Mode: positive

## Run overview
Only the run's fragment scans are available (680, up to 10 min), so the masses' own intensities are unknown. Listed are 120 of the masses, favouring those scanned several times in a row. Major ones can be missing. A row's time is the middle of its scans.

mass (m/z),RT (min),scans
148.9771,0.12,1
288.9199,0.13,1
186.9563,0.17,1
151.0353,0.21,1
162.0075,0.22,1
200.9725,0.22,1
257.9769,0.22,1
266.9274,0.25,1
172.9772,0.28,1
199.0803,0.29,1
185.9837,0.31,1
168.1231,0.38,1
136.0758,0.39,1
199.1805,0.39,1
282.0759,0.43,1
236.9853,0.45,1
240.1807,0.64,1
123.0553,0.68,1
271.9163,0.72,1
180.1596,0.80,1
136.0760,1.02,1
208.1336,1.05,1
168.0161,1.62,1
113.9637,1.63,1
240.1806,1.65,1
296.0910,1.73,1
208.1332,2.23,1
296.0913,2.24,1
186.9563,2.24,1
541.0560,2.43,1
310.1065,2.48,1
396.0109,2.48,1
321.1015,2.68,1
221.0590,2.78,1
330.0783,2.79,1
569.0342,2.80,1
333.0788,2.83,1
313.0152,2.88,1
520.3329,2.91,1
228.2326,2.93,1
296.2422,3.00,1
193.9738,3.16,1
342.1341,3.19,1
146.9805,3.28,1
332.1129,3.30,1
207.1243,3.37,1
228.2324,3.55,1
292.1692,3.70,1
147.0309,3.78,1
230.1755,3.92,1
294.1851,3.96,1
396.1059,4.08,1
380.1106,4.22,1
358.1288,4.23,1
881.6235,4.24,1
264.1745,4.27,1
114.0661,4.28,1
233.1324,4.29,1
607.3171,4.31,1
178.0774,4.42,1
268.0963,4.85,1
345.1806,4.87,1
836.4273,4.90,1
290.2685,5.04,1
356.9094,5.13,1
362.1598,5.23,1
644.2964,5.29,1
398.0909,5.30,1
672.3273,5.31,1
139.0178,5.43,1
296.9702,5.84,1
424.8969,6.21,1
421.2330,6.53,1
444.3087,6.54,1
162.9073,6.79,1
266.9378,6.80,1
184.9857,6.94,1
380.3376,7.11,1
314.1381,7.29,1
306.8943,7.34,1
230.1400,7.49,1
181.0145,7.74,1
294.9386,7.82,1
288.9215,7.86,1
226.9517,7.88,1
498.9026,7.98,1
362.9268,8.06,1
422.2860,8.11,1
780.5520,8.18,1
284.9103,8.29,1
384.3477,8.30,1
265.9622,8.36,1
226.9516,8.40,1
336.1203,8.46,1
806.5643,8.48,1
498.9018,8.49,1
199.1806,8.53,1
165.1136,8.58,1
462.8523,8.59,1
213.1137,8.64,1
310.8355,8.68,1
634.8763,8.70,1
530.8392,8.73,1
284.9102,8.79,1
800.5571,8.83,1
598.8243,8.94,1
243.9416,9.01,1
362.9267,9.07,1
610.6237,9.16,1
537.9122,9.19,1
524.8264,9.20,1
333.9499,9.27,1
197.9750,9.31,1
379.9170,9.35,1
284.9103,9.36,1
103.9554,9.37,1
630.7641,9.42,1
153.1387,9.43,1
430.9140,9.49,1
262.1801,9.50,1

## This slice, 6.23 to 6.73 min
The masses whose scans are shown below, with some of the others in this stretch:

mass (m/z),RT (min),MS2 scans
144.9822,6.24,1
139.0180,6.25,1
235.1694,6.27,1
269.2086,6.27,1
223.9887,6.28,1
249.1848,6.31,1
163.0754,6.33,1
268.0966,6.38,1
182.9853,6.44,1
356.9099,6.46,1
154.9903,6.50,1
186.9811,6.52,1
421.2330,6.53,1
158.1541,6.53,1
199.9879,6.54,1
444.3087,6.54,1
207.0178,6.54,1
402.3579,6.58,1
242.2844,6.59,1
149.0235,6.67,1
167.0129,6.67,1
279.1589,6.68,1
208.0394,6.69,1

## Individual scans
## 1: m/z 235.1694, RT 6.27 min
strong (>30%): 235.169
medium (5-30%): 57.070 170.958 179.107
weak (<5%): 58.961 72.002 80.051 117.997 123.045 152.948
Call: Likely 3,5-Ditert-butyl-4-hydroxybenzaldehyde, CC(C)(C)c1cc(C=O)cc(C(C)(C)C)c1O (C15H22O2, [M+H]+). This scan alone may not settle the call.
Ranked candidates for C15H22O2 [M+H]+:
- 3,5-Ditert-butyl-4-hydroxybenzaldehyde, CC(C)(C)c1cc(C=O)cc(C(C)(C)C)c1O (82%)
- 3,5-Di-tert-butylsalicylaldehyde, CC(C)(C)c1cc(C=O)c(O)c(C(C)(C)C)c1 (6%)
- something else (12%)
Peak assignments:
- 57.070: C4H9+
- 123.045: C7H7O2+
- 179.107: C11H15O2+ loss of C4H8
- 235.169: C15H23O2+ precursor

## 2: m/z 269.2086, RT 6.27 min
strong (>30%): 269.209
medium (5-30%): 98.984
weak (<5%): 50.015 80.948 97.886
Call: Composition C14H30NaO3+; not identified further. This ion alone may not settle the call.

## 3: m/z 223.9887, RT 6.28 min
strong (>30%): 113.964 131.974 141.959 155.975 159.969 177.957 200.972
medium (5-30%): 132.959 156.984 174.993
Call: Likely inorganic or metal-containing ion.

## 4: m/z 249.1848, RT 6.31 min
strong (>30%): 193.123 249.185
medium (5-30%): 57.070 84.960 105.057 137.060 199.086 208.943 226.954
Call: [M+H]+ of C16H24O2; best candidate, uncertain: 3',5'-Bis(tert-butyl)-4'-hydroxyacetophenone, CC(=O)c1cc(C(C)(C)C)c(O)c(C(C)(C)C)c1.
Ranked candidates for C16H24O2 [M+H]+:
- 3',5'-Bis(tert-butyl)-4'-hydroxyacetophenone, CC(=O)c1cc(C(C)(C)C)c(O)c(C(C)(C)C)c1 (67%)
- something else (33%)
Peak assignments:
- 57.070: C4H9+
- 137.060: C8H9O2+
- 193.123: C12H17O2+ loss of C4H8
- 249.185: C16H25O2+ precursor

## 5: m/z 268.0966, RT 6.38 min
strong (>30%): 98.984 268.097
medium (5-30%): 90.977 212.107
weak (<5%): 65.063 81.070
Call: Tentative composition C16H14NO3+. This scan alone may not settle the call.

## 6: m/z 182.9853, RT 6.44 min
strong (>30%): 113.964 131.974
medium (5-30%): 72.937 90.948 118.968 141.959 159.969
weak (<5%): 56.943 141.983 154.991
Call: Likely inorganic or metal-containing ion.

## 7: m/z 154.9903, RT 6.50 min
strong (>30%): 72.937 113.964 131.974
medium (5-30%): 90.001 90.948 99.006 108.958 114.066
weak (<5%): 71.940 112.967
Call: Likely inorganic or metal-containing ion.

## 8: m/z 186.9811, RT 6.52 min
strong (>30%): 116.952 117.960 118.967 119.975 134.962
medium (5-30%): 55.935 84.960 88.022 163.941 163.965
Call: Likely inorganic or metal-containing ion.

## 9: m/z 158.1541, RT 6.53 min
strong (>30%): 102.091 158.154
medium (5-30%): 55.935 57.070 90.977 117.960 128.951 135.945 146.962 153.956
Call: Likely formula C9H19NO ([M+H]+, ion C9H20NO+).

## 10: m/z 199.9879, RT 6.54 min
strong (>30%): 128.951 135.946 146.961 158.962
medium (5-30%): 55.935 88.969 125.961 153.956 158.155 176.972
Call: Likely inorganic or metal-containing ion.

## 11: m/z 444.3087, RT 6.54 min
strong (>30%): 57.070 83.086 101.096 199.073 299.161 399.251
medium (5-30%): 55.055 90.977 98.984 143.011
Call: Likely formula C20H43O7P ([M+NH4]+, ion C20H47NO7P+). Likely class: Organic phosphoric acids and derivatives.
Peak assignments:
- 55.055: C4H7+
- 57.070: C4H9+
- 83.086: C6H11+
- 98.984: H4O4P+
- 101.096: C6H13O+
- 143.011: C2H8O5P+
- 199.073: C6H16O5P+
- 299.161: C12H28O6P+
- 399.251: C18H40O7P+ loss of C2H7N

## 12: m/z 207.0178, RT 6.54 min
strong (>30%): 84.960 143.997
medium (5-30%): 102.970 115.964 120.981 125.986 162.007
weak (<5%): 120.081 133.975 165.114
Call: Likely inorganic or metal-containing ion.

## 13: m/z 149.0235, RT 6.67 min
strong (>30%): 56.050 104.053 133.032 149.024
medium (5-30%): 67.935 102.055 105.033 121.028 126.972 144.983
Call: Tentative composition C8H5O3+. This scan alone may not settle the call. Much of the strong signal is not assigned to this ion.

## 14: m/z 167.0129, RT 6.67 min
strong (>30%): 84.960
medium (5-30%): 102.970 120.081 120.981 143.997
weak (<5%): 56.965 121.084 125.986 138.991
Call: Likely inorganic or metal-containing ion.

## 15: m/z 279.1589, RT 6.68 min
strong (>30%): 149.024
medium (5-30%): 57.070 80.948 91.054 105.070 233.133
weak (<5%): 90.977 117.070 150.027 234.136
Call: Ranked ion formulas (unconfirmed): C16H23O4+, score 0.70. The first would be C16H22O4 as [M+H]+. If C16H23O4+: assigned ions: 149.024 C8H5O3+, 117.070 C9H9+, 105.070 C8H9+, 91.054 C7H7+, 57.070 C4H9+. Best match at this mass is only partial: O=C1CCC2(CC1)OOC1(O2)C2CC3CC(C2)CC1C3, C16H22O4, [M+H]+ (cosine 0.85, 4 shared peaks).

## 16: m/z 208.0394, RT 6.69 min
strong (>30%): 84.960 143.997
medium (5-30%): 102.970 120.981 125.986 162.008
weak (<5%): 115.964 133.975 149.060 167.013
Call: Probably not a sample metabolite as such: calcium adduct ion, CaC7H10N3O2+.

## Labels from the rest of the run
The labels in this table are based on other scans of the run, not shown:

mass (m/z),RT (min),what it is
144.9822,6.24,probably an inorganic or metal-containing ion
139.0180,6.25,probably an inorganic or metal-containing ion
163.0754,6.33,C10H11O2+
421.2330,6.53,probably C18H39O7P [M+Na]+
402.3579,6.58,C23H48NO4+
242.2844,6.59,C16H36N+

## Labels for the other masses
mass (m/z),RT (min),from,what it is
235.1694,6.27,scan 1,"likely 3,5-Ditert-butyl-4-hydroxybenzaldehyde, C15H22O2 [M+H]+, usually a lab contaminant"
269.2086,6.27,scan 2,probably C14H30NaO3+
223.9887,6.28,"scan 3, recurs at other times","probably an inorganic or metal-containing ion (perhaps background, or a peak's tail)"
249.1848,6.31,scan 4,"tentatively 3',5'-Bis(tert-butyl)-4'-hydroxyacetophenone, C16H24O2 [M+H]+, usually a lab contaminant"
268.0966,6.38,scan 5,tentatively C16H14NO3+
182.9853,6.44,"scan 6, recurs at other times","probably an inorganic or metal-containing ion (perhaps background, or a peak's tail)"
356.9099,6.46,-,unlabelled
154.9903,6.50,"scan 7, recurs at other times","probably an inorganic or metal-containing ion (perhaps background, or a peak's tail)"
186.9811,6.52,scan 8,probably an inorganic or metal-containing ion
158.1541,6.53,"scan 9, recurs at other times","probably C9H19NO [M+H]+ (perhaps background, or a peak's tail)"
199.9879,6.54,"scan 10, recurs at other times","probably an inorganic or metal-containing ion (perhaps background, or a peak's tail)"
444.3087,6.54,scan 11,probably C20H43O7P [M+NH4]+
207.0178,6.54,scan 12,probably an inorganic or metal-containing ion
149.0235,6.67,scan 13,tentatively C8H5O3+ (the spectrum may be mixed)
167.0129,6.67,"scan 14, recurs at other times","probably an inorganic or metal-containing ion (perhaps background, or a peak's tail)"
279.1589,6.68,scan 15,unlabelled
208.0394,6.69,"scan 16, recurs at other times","probably a calcium adduct ion (perhaps background, or a peak's tail)"